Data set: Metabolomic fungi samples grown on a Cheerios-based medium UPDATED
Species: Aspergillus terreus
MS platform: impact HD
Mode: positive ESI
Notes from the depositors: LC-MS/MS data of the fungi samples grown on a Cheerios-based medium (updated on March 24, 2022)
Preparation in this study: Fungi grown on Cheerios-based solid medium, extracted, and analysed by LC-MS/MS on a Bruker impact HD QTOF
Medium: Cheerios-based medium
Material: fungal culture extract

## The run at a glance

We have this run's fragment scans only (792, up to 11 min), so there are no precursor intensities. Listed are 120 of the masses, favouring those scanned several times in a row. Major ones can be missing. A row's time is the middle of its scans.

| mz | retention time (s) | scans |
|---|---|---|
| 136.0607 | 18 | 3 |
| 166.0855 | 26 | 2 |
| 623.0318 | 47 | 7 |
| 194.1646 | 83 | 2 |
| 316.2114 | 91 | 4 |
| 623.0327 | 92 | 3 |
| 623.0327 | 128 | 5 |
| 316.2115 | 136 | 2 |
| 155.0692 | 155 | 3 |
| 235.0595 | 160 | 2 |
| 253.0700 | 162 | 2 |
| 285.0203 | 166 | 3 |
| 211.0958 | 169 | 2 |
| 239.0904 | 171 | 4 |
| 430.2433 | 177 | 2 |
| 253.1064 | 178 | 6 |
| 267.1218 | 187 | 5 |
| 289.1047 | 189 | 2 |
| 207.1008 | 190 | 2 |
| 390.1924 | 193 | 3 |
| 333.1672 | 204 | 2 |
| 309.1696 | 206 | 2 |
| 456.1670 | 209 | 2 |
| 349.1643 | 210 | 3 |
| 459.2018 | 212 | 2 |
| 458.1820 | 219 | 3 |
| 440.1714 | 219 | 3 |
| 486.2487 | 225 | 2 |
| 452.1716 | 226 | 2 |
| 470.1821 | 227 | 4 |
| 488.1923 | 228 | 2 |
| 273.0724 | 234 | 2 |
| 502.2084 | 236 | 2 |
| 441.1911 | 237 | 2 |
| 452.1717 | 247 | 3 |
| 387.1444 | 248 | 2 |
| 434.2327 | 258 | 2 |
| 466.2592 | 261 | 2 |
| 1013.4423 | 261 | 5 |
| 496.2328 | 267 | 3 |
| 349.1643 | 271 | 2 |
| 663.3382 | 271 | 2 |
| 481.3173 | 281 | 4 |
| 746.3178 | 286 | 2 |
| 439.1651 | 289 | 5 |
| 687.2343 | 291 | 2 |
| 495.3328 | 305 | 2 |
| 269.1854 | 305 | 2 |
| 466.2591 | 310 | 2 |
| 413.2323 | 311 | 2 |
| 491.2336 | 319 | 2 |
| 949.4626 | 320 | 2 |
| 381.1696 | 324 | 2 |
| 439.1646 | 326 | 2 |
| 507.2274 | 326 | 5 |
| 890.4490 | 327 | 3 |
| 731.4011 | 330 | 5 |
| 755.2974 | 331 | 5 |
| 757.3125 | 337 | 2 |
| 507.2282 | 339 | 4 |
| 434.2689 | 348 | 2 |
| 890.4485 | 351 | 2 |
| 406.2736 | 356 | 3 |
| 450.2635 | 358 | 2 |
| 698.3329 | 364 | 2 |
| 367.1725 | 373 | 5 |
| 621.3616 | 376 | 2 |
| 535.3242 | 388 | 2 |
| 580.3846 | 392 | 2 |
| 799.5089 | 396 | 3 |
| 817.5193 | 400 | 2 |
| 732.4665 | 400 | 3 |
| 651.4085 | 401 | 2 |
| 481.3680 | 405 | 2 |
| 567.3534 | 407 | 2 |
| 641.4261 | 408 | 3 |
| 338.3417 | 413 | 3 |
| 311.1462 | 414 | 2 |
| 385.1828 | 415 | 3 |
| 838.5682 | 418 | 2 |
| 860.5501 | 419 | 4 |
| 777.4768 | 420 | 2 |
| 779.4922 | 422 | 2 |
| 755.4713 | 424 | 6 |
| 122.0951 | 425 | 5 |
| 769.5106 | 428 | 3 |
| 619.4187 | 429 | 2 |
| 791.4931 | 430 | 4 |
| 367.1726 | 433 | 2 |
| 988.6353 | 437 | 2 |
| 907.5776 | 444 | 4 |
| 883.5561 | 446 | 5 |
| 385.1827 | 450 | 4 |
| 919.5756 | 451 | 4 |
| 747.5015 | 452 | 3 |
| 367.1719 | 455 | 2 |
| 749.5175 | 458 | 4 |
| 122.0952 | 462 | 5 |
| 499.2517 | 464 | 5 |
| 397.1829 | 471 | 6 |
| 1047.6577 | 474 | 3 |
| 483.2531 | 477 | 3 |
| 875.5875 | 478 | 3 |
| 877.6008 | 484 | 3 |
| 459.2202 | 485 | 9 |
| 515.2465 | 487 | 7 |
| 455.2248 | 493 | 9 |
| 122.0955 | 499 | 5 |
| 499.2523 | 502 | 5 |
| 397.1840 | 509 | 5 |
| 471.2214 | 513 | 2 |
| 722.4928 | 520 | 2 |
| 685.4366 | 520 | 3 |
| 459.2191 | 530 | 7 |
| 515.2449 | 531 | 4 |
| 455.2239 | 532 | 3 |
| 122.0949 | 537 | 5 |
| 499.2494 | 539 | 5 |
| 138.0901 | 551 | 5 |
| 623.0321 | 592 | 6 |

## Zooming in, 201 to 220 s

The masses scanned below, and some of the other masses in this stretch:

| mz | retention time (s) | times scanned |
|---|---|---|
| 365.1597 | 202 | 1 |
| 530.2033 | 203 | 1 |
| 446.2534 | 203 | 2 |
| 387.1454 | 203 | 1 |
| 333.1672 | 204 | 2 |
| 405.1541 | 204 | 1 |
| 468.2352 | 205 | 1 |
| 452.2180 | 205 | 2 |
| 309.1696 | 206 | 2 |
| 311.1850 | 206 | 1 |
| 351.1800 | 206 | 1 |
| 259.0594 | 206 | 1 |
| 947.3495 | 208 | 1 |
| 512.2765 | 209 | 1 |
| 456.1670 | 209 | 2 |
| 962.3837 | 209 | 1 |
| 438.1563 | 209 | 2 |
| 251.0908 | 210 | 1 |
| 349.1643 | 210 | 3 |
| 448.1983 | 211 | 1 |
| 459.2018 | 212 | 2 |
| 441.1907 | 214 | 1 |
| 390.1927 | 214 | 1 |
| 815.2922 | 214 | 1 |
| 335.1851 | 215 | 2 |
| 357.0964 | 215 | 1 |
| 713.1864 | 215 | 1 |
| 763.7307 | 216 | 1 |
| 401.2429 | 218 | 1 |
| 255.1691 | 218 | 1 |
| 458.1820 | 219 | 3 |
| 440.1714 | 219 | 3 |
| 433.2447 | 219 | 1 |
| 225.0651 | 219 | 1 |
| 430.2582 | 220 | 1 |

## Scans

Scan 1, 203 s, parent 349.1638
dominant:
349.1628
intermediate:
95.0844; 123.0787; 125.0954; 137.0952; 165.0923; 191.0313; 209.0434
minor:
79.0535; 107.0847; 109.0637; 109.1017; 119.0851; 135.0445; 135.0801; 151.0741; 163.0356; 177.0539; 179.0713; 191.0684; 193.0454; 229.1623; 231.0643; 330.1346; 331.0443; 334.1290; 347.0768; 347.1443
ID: Ion formula probably C19H25O6+. (p = 0.83).
Annotated peaks:
  349.1628 precursor
  231.0643 C13H11O4+ (C6H14O2 lost)
  209.0434 C10H9O5+ (C9H16O lost)
  191.0684 C11H11O3+ (C8H14O3 lost)
  177.0539 C10H9O3+ (C9H16O3 lost)
  151.0741 C9H11O2+ (C10H14O4 lost)
  137.0952 C9H13O+
  135.0801 C9H11O+
  135.0445 C8H7O2+
  125.0954 C8H13O+
  123.0787 C8H11O+
  119.0851 C9H11+
  109.1017 C8H13+
  109.0637 C7H9O+
  107.0847 C8H11+
  95.0844 C7H11+
  79.0535 C6H7+

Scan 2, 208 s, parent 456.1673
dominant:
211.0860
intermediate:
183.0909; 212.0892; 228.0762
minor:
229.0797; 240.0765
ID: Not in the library, but it fragments like BRD-K35234321-001-01-9 (CC1C(=O)N2c3ccccc3C3(O)CC4C(=O)NC(C)(c5nc6ccccc6c(=O)n54)N1C23) offset by +12.0000 = +C. So [M+H]+ of C25H21N5O4. The scaffold is a hypothesis.
Annotated peaks:
  240.0765 C13H10N3O2+
  228.0762 C12H10N3O2+
  211.0860 C13H11N2O+
  183.0909 C12H11N2+

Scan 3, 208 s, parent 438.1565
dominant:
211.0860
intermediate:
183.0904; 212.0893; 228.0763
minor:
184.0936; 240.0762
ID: Elutes with scan 2, and together they fit one molecule, C25H21N5O4, as [M+H]+ there and [M+H-H2O]+ here. That would make the ion C25H20N5O3+.
Annotated peaks:
  240.0762 C13H10N3O2+ (C12H10N2O lost)
  228.0763 C12H10N3O2+
  211.0860 C13H11N2O+
  183.0904 C12H11N2+

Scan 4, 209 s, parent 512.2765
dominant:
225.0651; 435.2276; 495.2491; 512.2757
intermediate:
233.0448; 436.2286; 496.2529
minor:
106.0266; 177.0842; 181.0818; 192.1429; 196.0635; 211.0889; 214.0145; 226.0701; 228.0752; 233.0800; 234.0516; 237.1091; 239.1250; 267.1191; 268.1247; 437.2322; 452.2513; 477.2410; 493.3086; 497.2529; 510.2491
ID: Ion formula probably C28H38N3O6+. (p = 0.61).
Annotated peaks:
  512.2757 precursor
  495.2491 C28H35N2O6+ (NH3 lost)
  452.2513 C26H34N3O4+ (C2H4O2 lost)
  435.2276 C26H31N2O4+ (C2H7NO2 lost)
  233.0800 C13H13O4+
  233.0448 C12H9O5+
  228.0752 C12H10N3O2+
  225.0651 C13H9N2O2+
  181.0818 C5H13N2O5+

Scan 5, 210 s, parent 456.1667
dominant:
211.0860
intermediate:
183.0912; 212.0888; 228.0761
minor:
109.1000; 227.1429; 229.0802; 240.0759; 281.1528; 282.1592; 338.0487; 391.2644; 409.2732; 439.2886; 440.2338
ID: Composition C25H22N5O4+; not identified further. (p = 0.98). Likely class: Diazanaphthalenes.
Annotated peaks:
  240.0759 C13H10N3O2+
  228.0761 C12H10N3O2+
  211.0860 C13H11N2O+
  183.0912 C12H11N2+

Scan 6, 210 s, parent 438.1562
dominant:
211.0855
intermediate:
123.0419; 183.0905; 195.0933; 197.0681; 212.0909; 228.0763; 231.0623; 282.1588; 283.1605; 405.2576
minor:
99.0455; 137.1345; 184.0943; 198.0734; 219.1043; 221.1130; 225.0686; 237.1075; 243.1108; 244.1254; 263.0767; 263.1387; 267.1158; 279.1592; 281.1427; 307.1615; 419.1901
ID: Appears at about the same time as scan 2, and together they fit one molecule, C25H21N5O4, as [M+H]+ there and [M+H-H2O]+ here. That would make the ion C25H20N5O3+.
Annotated peaks:
  267.1158 C21H15+ (C4H5N5O3 lost)
  231.0623 C11H9N3O3+•
  228.0763 C12H10N3O2+
  211.0855 C13H11N2O+
  197.0681 C10H7N5+•
  183.0905 C12H11N2+
  123.0419 C5H5N3O+•

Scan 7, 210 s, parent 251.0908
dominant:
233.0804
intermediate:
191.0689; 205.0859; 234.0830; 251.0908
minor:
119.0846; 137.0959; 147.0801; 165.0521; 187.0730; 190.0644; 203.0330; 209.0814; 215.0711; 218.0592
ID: [M+H]+ of C13H14O5; best candidate, uncertain: Citrinin, CC1=C2C(=COC(C)C2C)C(=O)C(C(=O)O)=C1O. (p = 0.50). Likely class: Benzopyrans.
Candidates for C13H14O5 [M+H]+, with the chance of each:
  Citrinin, CC1=C2C(=COC(C)C2C)C(=O)C(C(=O)O)=C1O, p=0.50
  not listed, p=0.50
Annotated peaks:
  251.0908 precursor
  233.0804 C13H13O4+ (H2O lost)
  215.0711 C13H11O3+ (2 H2O lost)
  205.0859 C12H13O3+ (CH2O2 lost)
  203.0330 C11H7O4+
  191.0689 C11H11O3+ (C2H4O2 lost)
  147.0801 C10H11O+ (C3H4O4 lost)
  119.0846 C9H11+ (C4H4O5 lost)

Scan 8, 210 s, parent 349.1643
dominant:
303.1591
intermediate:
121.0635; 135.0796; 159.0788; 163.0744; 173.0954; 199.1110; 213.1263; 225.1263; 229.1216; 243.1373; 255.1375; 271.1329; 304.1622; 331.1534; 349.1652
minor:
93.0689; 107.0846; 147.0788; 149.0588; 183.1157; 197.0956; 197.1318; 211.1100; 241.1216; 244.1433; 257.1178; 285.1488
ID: Ion C19H25O6+, likely [M+H]+ of C19H24O6; structure open. (p = 0.90).
Annotated peaks:
  349.1652 precursor
  331.1534 C19H23O5+ (H2O lost)
  303.1591 C18H23O4+ (CH2O2 lost)
  285.1488 C18H21O3+ (CH2O2 + H2O lost)
  271.1329 C17H19O3+ (C2H6O3 lost)
  257.1178 C16H17O3+ (C3H8O3 lost)
  255.1375 C17H19O2+ (C2H6O4 lost)
  243.1373 C16H19O2+ (C3H6O4 lost)
  241.1216 C16H17O2+ (C3H8O4 lost)
  229.1216 C15H17O2+ (C4H8O4 lost)
  225.1263 C16H17O+ (C3H8O5 lost)
  213.1263 C15H17O+ (C4H8O5 lost)
  211.1100 C15H15O+ (C4H10O5 lost)
  199.1110 C14H15O+ (C5H10O5 lost)
  197.1318 C15H17+ (C4H8O6 lost)
  197.0956 C14H13O+ (C5H12O5 lost)
  183.1157 C14H15+ (C5H10O6 lost)
  173.0954 C12H13O+ (C7H12O5 lost)
  163.0744 C10H11O2+ (C9H14O4 lost)
  159.0788 C11H11O+ (C8H14O5 lost)
  149.0588 C9H9O2+
  147.0788 C10H11O+
  135.0796 C9H11O+
  121.0635 C8H9O+
  107.0846 C8H11+
  93.0689 C7H9+

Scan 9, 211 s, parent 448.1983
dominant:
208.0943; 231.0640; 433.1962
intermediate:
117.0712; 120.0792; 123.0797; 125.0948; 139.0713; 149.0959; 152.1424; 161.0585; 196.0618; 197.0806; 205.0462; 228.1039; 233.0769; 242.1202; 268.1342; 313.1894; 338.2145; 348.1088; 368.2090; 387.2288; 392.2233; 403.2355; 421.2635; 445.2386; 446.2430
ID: Mass differences fit C6H12O6 to 268.1342. Fragments with one fitting formula: 152.1424 C10H18N+.

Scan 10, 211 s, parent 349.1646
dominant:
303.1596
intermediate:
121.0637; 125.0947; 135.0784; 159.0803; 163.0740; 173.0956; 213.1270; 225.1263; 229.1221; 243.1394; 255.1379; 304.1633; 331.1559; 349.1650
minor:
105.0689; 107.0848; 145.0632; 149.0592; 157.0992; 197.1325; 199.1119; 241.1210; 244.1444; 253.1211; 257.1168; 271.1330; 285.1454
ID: Ion C19H25O6+, likely [M+H]+ of C19H24O6; structure open. (p = 0.89).
Annotated peaks:
  349.1650 precursor
  303.1596 C18H23O4+ (CH2O2 lost)
  285.1454 C18H21O3+ (CH2O2 + H2O lost)
  271.1330 C17H19O3+ (C2H6O3 lost)
  257.1168 C16H17O3+ (C3H8O3 lost)
  255.1379 C17H19O2+ (C2H6O4 lost)
  253.1211 C17H17O2+
  241.1210 C16H17O2+ (C3H8O4 lost)
  229.1221 C15H17O2+ (C4H8O4 lost)
  225.1263 C16H17O+ (C3H8O5 lost)
  213.1270 C15H17O+ (C4H8O5 lost)
  199.1119 C14H15O+ (C5H10O5 lost)
  197.1325 C15H17+ (C4H8O6 lost)
  173.0956 C12H13O+ (C7H12O5 lost)
  163.0740 C10H11O2+ (C9H14O4 lost)
  159.0803 C11H11O+ (C8H14O5 lost)
  149.0592 C9H9O2+
  145.0632 C10H9O+
  125.0947 C8H13O+
  121.0637 C8H9O+
  107.0848 C8H11+
  105.0689 C8H9+

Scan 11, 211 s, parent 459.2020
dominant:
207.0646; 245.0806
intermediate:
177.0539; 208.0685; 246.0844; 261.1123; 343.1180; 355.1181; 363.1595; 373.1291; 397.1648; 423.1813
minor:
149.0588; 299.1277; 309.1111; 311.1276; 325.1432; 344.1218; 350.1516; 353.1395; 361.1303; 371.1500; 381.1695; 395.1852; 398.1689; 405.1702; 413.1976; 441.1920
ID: Ranked ion formulas (unconfirmed): C26H27N4O4+ 0.45. Mass differences fit 2 H2O to 423.1813.

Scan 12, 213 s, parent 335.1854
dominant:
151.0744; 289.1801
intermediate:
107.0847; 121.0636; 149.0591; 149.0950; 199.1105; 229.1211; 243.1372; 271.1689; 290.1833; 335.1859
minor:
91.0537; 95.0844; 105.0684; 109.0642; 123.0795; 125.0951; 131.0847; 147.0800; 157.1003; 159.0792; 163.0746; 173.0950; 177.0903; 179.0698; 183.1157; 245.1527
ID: Ion C19H27O5+, likely [M+H]+ of C19H26O5; structure open. (p = 0.87).
Annotated peaks:
  335.1859 precursor
  289.1801 C18H25O3+ (CH2O2 lost)
  271.1689 C18H23O2+ (CH2O2 + H2O lost)
  245.1527 C16H21O2+ (C3H6O3 lost)
  243.1372 C16H19O2+ (C3H8O3 lost)
  229.1211 C15H17O2+ (C4H10O3 lost)
  199.1105 C14H15O+ (C5H12O4 lost)
  183.1157 C14H15+ (C5H12O5 lost)
  179.0698 C10H11O3+ (C9H16O2 lost)
  177.0903 C11H13O2+ (C8H14O3 lost)
  173.0950 C12H13O+ (C7H14O4 lost)
  163.0746 C10H11O2+ (C9H16O3 lost)
  159.0792 C11H11O+ (C8H16O4 lost)
  157.1003 C12H13+ (C7H14O5 lost)
  151.0744 C9H11O2+ (C10H16O3 lost)
  149.0950 C10H13O+ (C9H14O4 lost)
  149.0591 C9H9O2+ (C10H18O3 lost)
  147.0800 C10H11O+ (C9H16O4 lost)
  131.0847 C10H11+
  125.0951 C8H13O+
  123.0795 C8H11O+
  121.0636 C8H9O+
  109.0642 C7H9O+
  107.0847 C8H11+
  105.0684 C8H9+
  95.0844 C7H11+
  91.0537 C7H7+

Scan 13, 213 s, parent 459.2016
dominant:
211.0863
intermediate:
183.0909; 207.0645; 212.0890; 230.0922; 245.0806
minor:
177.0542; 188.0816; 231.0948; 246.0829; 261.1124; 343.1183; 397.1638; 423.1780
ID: Unassigned.

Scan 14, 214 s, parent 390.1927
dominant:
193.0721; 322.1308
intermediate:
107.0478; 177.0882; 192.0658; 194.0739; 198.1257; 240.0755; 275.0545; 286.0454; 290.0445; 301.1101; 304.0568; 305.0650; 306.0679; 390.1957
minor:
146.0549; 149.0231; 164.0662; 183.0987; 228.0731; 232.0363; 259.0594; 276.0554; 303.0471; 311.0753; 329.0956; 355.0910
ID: [M+H]+ of C22H23N5O2; best candidate, uncertain: Roquefortine C, C=CC(C)(C)C12CC3C(O)=NC(=Cc4cnc[nH]4)C(=O)N3C1Nc1ccccc12. (p = 0.68). Likely class: Indoles and derivatives.
Candidates for C22H23N5O2 [M+H]+, with the chance of each:
  Roquefortine C, C=CC(C)(C)C12CC3C(O)=NC(=Cc4cnc[nH]4)C(=O)N3C1Nc1ccccc12, p=0.68
  not listed, p=0.32
Annotated peaks:
  301.1101 C20H15NO2+•
  240.0755 C13H10N3O2+ (C9H14N2 lost)
  198.1257 C14H16N+ (C8H8N4O2 lost)
  193.0721 C8H9N4O2+ (C14H15N lost)
  177.0882 C9H11N3O+•
  107.0478 C7H7O+

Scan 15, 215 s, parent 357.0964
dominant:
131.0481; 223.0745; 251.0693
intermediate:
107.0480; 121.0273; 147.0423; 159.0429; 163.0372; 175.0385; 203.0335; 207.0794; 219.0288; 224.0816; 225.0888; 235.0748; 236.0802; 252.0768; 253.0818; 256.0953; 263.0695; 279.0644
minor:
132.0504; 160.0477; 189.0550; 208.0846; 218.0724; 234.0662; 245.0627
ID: Putatively Butyrolactone II (C19H16O7, [M+H]+): COC(=O)C1(Cc2ccc(O)cc2)OC(=O)C(O)=C1c1ccc(O)cc1 The isomer COC(=O)C1(Cc2ccc(O)cc2)OC(=O)C(=O)C1c1ccc(O)cc1 fits about as well. Class: Lipids and lipid-like molecules > Fatty Acyls.
Annotated peaks:
  279.0644 C17H11O4+ (C2H6O3 lost)
  263.0695 C17H11O3+ (C2H6O4 lost)
  252.0768 C16H12O3+•
  251.0693 C16H11O3+ (C3H6O4 lost)
  235.0748 C16H11O2+ (C3H6O5 lost)
  225.0888 C15H13O2+ (C4H4O5 lost)
  224.0816 C15H12O2+•
  223.0745 C15H11O2+ (C4H6O5 lost)
  219.0288 C11H7O5+ (C8H10O2 lost)
  207.0794 C15H11O+ (C4H6O6 lost)
  203.0335 C11H7O4+ (C8H10O3 lost)
  189.0550 C11H9O3+ (C8H8O4 lost)
  175.0385 C10H7O3+ (C9H10O4 lost)
  163.0372 C9H7O3+ (C10H10O4 lost)
  159.0429 C10H7O2+ (C9H10O5 lost)
  147.0423 C9H7O2+
  131.0481 C9H7O+
  121.0273 C7H5O2+
  107.0480 C7H7O+

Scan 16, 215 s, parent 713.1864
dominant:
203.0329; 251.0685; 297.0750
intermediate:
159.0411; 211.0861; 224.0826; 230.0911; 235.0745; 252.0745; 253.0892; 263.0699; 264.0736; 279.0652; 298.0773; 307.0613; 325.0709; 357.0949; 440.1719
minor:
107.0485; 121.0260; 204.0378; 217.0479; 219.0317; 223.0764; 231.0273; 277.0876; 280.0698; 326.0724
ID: Appears at about the same time as scan 15, and together they fit one molecule, C19H16O7, as [M+H]+ there and [2M+H]+ here. That would make the ion C38H33O14+.
Annotated peaks:
  440.1719 C32H24O2+•
  357.0949 C19H17O7+
  325.0709 C18H13O6+
  297.0750 C17H13O5+
  279.0652 C17H11O4+
  263.0699 C17H11O3+
  253.0892 C9H17O8+
  251.0685 C16H11O3+
  235.0745 C16H11O2+
  231.0273 C12H7O5+
  230.0911 C14H14O3+•
  224.0826 C15H12O2+•
  217.0479 C12H9O4+
  203.0329 C11H7O4+
  107.0485 C7H7O+

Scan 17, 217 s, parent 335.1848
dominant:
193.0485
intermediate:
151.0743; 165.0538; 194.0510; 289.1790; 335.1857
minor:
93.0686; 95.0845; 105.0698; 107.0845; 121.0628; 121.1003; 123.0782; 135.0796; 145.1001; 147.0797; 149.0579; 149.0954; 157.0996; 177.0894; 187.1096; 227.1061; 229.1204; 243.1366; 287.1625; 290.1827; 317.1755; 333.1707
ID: Ion formula probably C19H27O5+. (p = 0.58).
Annotated peaks:
  335.1857 precursor
  289.1790 C18H25O3+ (CH2O2 lost)
  287.1625 C18H23O3+ (CH4O2 lost)
  229.1204 C15H17O2+ (C4H10O3 lost)
  193.0485 C10H9O4+ (C9H18O lost)
  177.0894 C11H13O2+ (C8H14O3 lost)
  165.0538 C9H9O3+ (C10H18O2 lost)
  157.0996 C12H13+ (C7H14O5 lost)
  151.0743 C9H11O2+ (C10H16O3 lost)
  149.0954 C10H13O+ (C9H14O4 lost)
  149.0579 C9H9O2+ (C10H18O3 lost)
  107.0845 C8H11+
  105.0698 C8H9+
  95.0845 C7H11+
  93.0686 C7H9+

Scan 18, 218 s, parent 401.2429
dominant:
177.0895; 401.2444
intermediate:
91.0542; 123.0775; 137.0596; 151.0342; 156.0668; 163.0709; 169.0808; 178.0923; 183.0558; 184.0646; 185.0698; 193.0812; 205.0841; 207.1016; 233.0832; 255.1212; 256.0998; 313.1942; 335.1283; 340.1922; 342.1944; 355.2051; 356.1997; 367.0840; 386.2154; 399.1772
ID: Ion formula probably C23H33N2O4+.

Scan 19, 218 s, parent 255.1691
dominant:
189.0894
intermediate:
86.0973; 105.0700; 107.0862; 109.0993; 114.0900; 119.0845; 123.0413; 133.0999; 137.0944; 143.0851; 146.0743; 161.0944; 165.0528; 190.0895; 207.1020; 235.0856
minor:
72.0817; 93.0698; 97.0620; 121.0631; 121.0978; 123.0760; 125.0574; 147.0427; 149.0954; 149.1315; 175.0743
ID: Ranked ion formulas (unconfirmed): C13H23N2O3+ 0.15. Fragments with one fitting formula: 149.1315 C11H17+, 107.0862 C8H11+, 105.0700 C8H9+, 93.0698 C7H9+, 86.0973 C5H12N+, 72.0817 C4H10N+. Possible markers: 86.0973 (leucine or isoleucine immonium).

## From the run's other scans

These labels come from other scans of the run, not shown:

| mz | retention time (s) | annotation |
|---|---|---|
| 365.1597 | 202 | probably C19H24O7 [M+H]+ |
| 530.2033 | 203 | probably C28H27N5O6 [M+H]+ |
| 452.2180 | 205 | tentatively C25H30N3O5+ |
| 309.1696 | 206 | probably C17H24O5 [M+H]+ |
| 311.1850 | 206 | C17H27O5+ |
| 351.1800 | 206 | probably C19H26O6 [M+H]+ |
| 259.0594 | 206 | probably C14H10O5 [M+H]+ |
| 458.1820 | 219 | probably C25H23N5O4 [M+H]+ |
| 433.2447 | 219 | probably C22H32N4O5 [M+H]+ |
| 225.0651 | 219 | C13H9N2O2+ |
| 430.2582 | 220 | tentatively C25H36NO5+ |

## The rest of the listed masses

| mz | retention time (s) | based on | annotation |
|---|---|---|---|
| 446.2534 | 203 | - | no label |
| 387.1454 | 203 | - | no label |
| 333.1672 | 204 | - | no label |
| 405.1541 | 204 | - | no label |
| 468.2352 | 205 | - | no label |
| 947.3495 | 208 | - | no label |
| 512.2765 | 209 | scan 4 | tentatively C28H38N3O6+ |
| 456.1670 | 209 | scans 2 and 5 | probably C25H21N5O4 [M+H]+ |
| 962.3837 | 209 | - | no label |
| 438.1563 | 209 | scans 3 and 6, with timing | probably [M+H-H2O]+ of the molecule that gives 456.1670 (C25H21N5O4) |
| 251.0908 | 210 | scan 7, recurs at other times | tentatively Citrinin, C13H14O5 [M+H]+ (perhaps background, or a peak's tail) |
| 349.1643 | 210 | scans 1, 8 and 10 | probably C19H24O6 [M+H]+ |
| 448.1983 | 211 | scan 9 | no label |
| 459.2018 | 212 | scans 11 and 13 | no label |
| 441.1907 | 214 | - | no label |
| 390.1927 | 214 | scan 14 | tentatively Roquefortine C, C22H23N5O2 [M+H]+ |
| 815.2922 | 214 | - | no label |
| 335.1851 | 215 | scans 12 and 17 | probably C19H26O5 [M+H]+ |
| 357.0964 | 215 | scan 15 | putatively Butyrolactone II or an isomer, C19H16O7 [M+H]+ |
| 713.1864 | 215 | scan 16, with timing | probably [2M+H]+ of the molecule that gives 357.0964 (putatively Butyrolactone II or an isomer) |
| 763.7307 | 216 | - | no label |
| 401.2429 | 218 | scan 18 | tentatively C23H33N2O4+ |
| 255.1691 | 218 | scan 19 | no label |
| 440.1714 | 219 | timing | probably [M+H-H2O]+ of the molecule that gives 458.1820 (C25H23N5O4) |

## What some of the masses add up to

- At 209 s, 2 masses probably come from one molecule, C25H21N5O4: 456.1670 [M+H]+ and 438.1563 [M+H-H2O]+.
- At 215 s, 2 masses probably come from one molecule, putatively Butyrolactone II or an isomer (C19H16O7): 357.0964 [M+H]+ and 713.1864 [2M+H]+.
- At 219 s, 2 masses probably come from one molecule, C25H23N5O4: 458.1820 [M+H]+ and 440.1714 [M+H-H2O]+.